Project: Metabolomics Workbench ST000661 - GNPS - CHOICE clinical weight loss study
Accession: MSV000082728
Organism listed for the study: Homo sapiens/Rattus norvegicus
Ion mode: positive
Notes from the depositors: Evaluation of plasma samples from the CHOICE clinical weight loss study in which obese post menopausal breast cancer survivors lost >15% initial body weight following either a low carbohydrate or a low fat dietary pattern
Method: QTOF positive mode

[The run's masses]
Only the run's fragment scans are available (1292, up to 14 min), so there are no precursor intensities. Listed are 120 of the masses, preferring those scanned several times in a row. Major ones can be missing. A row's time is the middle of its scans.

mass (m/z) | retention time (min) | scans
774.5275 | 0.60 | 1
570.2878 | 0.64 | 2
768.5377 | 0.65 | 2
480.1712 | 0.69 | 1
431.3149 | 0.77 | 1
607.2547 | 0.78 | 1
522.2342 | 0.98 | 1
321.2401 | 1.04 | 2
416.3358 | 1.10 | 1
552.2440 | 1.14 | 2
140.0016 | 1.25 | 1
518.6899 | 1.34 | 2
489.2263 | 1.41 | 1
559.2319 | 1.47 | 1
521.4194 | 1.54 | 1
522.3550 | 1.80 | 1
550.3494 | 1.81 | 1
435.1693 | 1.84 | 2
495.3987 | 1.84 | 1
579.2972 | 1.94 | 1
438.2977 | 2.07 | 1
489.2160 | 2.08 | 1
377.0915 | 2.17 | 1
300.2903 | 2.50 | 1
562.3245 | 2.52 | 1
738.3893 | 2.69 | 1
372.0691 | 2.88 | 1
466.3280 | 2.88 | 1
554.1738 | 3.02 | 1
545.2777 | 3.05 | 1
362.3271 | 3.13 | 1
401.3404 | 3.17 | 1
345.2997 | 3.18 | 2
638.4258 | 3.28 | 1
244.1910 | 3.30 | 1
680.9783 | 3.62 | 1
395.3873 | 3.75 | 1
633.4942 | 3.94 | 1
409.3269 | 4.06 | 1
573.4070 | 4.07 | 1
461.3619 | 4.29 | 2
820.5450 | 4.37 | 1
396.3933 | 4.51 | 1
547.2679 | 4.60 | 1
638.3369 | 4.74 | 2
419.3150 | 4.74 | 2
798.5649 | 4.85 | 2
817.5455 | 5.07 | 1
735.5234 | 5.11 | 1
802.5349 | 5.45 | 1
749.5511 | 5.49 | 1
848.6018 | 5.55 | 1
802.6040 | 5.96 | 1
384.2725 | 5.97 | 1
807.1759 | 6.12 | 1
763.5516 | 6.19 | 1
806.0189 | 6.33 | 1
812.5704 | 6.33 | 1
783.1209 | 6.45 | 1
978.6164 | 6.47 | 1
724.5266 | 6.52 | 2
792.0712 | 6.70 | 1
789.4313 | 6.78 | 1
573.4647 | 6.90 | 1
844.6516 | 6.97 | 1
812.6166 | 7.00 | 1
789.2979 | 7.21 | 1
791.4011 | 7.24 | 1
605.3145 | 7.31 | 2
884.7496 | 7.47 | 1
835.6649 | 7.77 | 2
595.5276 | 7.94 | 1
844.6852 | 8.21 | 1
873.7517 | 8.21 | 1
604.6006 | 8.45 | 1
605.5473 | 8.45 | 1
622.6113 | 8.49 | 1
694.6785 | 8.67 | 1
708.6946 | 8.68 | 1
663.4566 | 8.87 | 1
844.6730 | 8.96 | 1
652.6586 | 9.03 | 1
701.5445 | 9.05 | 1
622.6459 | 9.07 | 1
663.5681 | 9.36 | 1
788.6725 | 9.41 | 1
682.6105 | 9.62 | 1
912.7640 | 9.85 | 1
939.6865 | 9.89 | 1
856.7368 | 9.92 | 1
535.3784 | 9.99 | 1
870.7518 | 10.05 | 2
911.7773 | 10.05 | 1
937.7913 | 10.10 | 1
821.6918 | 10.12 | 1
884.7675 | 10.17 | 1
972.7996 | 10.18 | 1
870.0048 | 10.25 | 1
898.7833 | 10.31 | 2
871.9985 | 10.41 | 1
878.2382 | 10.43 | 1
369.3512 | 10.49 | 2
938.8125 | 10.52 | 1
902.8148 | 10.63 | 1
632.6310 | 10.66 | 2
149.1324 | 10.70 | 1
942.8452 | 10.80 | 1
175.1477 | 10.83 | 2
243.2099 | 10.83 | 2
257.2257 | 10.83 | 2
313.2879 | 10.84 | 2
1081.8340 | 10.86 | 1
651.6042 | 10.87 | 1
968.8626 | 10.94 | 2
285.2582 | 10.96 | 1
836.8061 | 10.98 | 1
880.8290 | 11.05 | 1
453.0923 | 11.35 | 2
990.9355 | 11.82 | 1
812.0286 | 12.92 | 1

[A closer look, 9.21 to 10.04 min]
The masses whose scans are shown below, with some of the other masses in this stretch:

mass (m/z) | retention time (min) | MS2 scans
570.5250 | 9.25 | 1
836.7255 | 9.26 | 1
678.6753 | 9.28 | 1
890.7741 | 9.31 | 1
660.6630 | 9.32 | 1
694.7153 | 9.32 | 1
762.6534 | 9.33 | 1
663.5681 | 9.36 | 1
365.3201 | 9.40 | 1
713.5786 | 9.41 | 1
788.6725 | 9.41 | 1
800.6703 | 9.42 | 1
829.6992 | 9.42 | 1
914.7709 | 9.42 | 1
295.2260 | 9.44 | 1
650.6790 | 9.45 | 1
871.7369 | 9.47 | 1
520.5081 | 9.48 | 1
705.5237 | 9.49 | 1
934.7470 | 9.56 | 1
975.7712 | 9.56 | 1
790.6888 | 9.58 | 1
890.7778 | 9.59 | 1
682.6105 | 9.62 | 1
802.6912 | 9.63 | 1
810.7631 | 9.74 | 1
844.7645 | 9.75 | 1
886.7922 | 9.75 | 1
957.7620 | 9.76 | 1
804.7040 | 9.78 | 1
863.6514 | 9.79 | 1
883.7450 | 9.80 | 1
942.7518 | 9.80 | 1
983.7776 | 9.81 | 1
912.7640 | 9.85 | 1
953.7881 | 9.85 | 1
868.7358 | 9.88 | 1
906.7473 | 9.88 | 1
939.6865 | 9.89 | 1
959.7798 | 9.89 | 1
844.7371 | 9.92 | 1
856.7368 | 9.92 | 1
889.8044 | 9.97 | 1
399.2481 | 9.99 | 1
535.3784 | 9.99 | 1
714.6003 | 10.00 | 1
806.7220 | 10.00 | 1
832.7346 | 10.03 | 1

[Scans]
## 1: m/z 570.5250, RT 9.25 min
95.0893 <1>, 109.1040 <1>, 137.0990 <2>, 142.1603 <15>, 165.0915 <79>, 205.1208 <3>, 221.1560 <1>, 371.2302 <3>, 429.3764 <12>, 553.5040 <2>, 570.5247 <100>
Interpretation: Candidate ion formulas, none certain: C38H68NO2+, score 0.38.

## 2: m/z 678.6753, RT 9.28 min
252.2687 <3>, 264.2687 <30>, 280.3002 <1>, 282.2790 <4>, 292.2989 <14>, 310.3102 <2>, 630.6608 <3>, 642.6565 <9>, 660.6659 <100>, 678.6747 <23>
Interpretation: A weak lead: Cer 44:1;O2, C44H87NO3, [M+H]+. Estimated probability 0.67.
Peak assignments:
678.6747 = C44H88NO3+ precursor
660.6659 = C44H86NO2+
642.6565 = C44H84NO+
292.2989 = C20H38N+
282.2790 = C18H36NO+
264.2687 = C18H34N+

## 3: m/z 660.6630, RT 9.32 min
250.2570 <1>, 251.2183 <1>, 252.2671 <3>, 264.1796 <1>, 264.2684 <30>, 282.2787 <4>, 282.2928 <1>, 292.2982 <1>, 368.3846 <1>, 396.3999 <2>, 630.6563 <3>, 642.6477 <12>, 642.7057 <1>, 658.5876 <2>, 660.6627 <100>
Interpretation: Appears at about the same time as scan 2, and together they fit one molecule, C44H87NO3, as [M+H]+ there and [M+H-H2O]+ here. That would make the ion C44H86NO2+.
Peak assignments:
660.6627 = C44H86NO2+ precursor
630.6563 = C43H84NO+
292.2982 = C20H38N+
282.2787 = C18H36NO+
264.2684 = C18H34N+
252.2671 = C17H34N+

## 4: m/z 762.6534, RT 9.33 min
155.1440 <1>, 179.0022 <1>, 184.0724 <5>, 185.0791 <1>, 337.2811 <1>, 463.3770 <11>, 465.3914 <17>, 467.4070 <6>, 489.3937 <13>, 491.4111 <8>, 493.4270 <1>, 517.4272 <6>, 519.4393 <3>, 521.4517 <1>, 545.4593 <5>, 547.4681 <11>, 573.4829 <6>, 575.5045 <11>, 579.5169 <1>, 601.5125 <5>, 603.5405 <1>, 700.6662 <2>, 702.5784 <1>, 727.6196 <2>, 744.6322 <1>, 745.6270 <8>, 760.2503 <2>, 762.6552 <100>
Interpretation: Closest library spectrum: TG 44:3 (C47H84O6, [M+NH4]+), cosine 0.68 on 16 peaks; too weak to name it. Mass differences fit NH3 to 745.6270.

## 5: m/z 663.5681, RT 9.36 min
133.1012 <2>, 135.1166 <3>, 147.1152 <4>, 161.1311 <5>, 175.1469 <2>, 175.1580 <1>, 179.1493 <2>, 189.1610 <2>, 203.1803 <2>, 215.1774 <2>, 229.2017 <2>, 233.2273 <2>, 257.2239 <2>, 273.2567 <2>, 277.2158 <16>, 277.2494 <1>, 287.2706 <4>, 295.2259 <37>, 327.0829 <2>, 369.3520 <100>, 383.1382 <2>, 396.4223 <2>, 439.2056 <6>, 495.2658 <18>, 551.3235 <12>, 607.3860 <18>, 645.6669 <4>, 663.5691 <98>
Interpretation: The ion is C45H75O3+. This ion alone may not settle the call. Estimated probability 0.94.
Peak assignments:
663.5691 = C45H75O3+ precursor
369.3520 = C27H45+
295.2259 = C18H31O3+
277.2158 = C18H29O2+

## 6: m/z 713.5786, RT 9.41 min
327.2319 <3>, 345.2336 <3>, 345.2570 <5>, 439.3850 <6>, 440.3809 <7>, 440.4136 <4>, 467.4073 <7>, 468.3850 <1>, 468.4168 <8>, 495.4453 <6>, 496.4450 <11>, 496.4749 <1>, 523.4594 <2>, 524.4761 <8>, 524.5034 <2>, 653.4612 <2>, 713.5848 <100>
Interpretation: Best ion formula, uncertain: C47H78NaO3+. This ion alone may not settle the call.

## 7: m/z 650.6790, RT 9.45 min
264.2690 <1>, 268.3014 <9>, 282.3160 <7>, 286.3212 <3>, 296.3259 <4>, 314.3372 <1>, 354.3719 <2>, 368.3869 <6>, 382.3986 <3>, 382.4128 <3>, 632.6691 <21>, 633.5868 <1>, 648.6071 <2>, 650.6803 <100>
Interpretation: Likely formula C43H87NO2 ([M+H]+, ion C43H88NO2+). Estimated probability 0.90.
Peak assignments:
650.6803 = C43H88NO2+ precursor
632.6691 = C43H86NO+
368.3869 = C24H50NO+
354.3719 = C23H48NO+
282.3160 = C19H40N+
268.3014 = C18H38N+
264.2690 = C18H34N+
Possible structures for C43H87NO2 [M+H]+ (probability):
CCCCCCCCCCCCCCCCCCCCCCCC(=O)NC(CC)C(O)CCCCCCCCCCCCCCC (in silico), p=0.08
CCCCCCCCCCCCCCCCCCCCCCCC(=O)NC(C)C(O)CCCCCCCCCCCCCCCC (in silico), p=0.07
something else, p=0.85

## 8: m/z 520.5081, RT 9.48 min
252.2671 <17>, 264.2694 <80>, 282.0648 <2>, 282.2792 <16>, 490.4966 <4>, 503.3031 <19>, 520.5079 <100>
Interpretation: [M+H-H2O]+ of Cer 18:1;O2/16:0, C34H67NO3 (rule-based lipid annotation). Double-bond positions are not determined.
Peak assignments:
520.5079 = C34H66NO2+ precursor
490.4966 = C33H64NO+
282.2792 = C18H36NO+
264.2694 = C18H34N+
252.2671 = C17H34N+

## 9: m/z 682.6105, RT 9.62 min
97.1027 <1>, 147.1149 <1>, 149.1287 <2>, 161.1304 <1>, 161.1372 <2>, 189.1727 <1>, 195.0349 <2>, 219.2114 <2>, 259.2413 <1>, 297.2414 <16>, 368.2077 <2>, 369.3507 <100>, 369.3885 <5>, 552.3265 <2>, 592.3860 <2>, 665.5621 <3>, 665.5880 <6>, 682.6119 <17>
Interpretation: [M+NH4]+ of CE 18:2;O, C45H76O3. Estimated probability 0.96.
Peak assignments:
682.6119 = C45H80NO3+ precursor
665.5880 = C45H77O3+
369.3507 = C27H45+
297.2414 = C18H33O3+

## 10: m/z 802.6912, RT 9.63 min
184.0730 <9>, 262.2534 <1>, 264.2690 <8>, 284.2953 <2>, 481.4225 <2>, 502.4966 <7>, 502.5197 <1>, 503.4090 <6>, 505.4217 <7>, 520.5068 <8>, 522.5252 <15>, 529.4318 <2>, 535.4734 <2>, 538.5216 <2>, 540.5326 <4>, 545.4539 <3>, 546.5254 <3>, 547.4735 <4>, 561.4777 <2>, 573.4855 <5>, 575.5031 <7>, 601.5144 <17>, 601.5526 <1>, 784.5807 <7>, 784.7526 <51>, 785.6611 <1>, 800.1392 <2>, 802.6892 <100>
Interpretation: Best ion formula, uncertain: C50H92NO6+.

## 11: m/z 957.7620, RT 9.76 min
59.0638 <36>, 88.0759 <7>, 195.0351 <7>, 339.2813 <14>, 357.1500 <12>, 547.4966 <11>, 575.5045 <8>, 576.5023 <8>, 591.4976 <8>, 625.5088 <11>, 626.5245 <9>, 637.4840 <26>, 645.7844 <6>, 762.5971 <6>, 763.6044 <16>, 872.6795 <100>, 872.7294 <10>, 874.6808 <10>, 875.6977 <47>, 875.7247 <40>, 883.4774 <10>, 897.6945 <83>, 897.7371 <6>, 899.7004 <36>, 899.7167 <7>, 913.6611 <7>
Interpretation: Best ion formula, uncertain: C54H106N2O9P+. Estimated probability 0.52.
Peak assignments:
899.7004 = C51H98NO9P+•
897.6945 = C52H98O9P+
875.6977 = C52H96N2O6P+
872.6795 = C49H95NO9P+
762.5971 = C42H85NO8P+
625.5088 = C36H70N2O4P+
576.5023 = C36H66NO4+
88.0759 = C4H10NO+

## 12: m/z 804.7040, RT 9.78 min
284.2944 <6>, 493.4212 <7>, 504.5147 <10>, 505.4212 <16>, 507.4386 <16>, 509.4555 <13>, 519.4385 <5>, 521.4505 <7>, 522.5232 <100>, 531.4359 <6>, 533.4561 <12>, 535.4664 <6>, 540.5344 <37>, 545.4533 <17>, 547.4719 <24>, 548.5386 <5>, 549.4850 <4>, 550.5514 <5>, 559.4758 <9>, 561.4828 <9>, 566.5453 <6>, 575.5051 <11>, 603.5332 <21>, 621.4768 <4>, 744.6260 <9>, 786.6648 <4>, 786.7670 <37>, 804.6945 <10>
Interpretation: The ion is C50H94NO6+. Estimated probability 0.98. Likely class: Glycerolipids.
Peak assignments:
603.5332 = C39H71O4+
575.5051 = C37H67O4+
559.4758 = C36H63O4+
549.4850 = C35H65O4+
548.5386 = C36H70NO2+
547.4719 = C35H63O4+
545.4533 = C35H61O4+
540.5344 = C34H70NO3+
533.4561 = C34H61O4+
522.5232 = C34H68NO2+
519.4385 = C33H59O4+
509.4555 = C32H61O4+
507.4386 = C32H59O4+
504.5147 = C34H66NO+
284.2944 = C18H38NO+

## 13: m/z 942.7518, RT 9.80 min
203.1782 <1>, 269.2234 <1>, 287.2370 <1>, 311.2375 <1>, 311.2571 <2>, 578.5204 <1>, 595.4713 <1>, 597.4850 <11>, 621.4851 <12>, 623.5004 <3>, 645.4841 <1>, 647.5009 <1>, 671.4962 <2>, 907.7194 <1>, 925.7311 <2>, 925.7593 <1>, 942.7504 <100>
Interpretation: Level 3: TG 58:11 | C61H96O6 | [M+NH4]+. Sum composition; the individual chains are not resolved.
Peak assignments:
942.7504 = C61H100NO6+ precursor
925.7311 = C61H97O6+
907.7194 = C61H95O5+
647.5009 = C43H67O4+
645.4841 = C43H65O4+
623.5004 = C41H67O4+
621.4851 = C41H65O4+
597.4850 = C39H65O4+
595.4713 = C39H63O4+
311.2571 = C19H35O3+
311.2375 = C22H31O+
287.2370 = C20H31O+

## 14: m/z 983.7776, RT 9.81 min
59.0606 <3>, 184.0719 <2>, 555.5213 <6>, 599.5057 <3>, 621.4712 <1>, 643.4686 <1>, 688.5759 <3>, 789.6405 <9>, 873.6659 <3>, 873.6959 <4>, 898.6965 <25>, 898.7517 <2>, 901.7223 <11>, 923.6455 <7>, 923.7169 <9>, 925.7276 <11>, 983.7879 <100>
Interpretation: The ion is C63H103N2O6+. This ion alone may not settle the call. Estimated probability 0.94.
Peak assignments:
983.7879 = C63H103N2O6+ precursor
925.7276 = C61H97O6+
923.7169 = C61H95O6+
901.7223 = C61H93N2O3+
898.6965 = C58H92NO6+
873.6959 = C57H93O6+
789.6405 = C52H85O5+
599.5057 = C39H67O4+
59.0606 = C2H7N2+

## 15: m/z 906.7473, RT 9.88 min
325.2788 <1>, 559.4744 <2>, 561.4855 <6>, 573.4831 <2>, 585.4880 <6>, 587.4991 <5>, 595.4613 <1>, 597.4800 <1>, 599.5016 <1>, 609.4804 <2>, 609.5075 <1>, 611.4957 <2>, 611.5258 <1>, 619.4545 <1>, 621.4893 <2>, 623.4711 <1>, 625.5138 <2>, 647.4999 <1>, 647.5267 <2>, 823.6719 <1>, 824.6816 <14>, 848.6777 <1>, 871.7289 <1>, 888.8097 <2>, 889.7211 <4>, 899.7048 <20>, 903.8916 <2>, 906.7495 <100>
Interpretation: The ion is C58H100NO6+. A better scan would help confirm this.

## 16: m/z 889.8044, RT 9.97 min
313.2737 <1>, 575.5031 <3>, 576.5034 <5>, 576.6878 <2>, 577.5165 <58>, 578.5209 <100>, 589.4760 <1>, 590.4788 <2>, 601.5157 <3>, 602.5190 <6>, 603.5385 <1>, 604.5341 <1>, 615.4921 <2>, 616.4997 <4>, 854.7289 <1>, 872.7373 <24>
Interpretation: Best ion formula, uncertain: C56H106NO6+. The selected precursor is its M+1 isotope peak.

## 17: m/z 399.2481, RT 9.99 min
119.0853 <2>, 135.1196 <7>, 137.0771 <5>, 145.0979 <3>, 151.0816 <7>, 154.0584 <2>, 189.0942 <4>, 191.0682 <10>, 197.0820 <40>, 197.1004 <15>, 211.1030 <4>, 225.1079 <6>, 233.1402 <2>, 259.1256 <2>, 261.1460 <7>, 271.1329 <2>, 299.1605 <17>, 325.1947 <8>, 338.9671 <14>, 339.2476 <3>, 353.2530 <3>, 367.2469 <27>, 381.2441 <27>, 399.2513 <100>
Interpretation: Best ion formula, uncertain: C18H40O7P+. This spectrum alone may not be enough to confirm it.

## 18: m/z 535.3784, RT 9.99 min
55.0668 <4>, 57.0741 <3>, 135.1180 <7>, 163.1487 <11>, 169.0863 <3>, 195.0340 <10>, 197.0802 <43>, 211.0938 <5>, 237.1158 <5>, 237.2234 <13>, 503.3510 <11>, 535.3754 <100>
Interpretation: Small ions: 163.1487 C12H19+, 135.1180 C10H15+.

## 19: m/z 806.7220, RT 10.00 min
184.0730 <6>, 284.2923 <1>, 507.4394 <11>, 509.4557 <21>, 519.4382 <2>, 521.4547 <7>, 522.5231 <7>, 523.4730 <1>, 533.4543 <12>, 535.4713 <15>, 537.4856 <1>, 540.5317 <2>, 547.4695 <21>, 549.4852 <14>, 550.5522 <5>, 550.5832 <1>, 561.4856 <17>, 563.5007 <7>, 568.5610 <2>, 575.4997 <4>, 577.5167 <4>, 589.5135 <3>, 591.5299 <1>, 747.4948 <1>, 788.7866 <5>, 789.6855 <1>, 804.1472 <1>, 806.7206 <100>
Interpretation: The ion is C50H96NO6+. Estimated probability 1.00.
Peak assignments:
806.7206 = C50H96NO6+ precursor
577.5167 = C37H69O4+
563.5007 = C36H67O4+
561.4856 = C36H65O4+
549.4852 = C35H65O4+
547.4695 = C35H63O4+
537.4856 = C34H65O4+
535.4713 = C34H63O4+
533.4543 = C34H61O4+
523.4730 = C33H63O4+
522.5231 = C34H68NO2+
521.4547 = C33H61O4+
519.4382 = C33H59O4+
509.4557 = C32H61O4+
507.4394 = C32H59O4+

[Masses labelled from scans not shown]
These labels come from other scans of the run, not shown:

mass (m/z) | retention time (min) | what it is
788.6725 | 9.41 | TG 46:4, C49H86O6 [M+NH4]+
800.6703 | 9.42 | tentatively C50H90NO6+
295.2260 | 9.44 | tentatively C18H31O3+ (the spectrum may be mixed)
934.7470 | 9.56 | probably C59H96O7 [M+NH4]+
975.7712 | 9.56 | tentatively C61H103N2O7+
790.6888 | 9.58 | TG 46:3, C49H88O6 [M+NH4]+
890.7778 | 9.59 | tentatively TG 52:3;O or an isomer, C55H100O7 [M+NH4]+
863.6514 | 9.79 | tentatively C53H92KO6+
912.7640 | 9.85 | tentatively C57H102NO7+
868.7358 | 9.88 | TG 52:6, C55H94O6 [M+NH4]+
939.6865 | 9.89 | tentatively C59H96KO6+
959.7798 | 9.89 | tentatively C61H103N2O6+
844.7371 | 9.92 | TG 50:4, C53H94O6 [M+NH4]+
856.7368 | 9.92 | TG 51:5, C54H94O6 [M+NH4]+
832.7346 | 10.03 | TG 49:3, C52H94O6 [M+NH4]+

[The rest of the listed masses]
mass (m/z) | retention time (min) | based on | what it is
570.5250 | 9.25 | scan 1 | unknown
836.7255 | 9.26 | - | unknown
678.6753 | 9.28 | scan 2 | tentatively Cer 44:1;O2, C44H87NO3 [M+H]+
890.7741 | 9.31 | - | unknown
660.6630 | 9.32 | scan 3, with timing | probably [M+H-H2O]+ of the molecule that gives 678.6753 (tentatively Cer 44:1;O2)
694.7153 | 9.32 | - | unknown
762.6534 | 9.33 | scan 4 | unknown
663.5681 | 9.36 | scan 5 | probably C45H75O3+
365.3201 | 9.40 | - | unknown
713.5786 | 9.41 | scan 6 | tentatively C47H78NaO3+
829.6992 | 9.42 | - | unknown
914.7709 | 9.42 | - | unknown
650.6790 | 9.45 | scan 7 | probably C43H87NO2 [M+H]+
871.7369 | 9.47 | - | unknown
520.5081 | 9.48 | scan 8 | Cer 18:1;O2/16:0, C34H67NO3 [M+H-H2O]+
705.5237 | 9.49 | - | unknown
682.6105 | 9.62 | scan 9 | CE 18:2;O, C45H76O3 [M+NH4]+
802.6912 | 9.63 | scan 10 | tentatively C50H92NO6+
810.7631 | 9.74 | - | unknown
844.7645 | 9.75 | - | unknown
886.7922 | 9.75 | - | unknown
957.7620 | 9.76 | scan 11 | tentatively C54H106N2O9P+
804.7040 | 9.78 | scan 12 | C50H94NO6+
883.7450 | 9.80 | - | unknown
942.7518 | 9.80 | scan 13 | TG 58:11, C61H96O6 [M+NH4]+
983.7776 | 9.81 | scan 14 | probably C63H103N2O6+
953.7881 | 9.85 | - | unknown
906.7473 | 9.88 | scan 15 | probably C58H100NO6+
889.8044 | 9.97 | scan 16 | perhaps an isotope peak of C56H106NO6+
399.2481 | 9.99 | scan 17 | tentatively C18H40O7P+
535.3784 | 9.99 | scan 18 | unknown
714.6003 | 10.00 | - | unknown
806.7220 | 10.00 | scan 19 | C50H96NO6+

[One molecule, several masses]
- At 9.28 min, 2 masses probably come from one molecule, tentatively Cer 44:1;O2 (C44H87NO3): 678.6753 [M+H]+ and 660.6630 [M+H-H2O]+.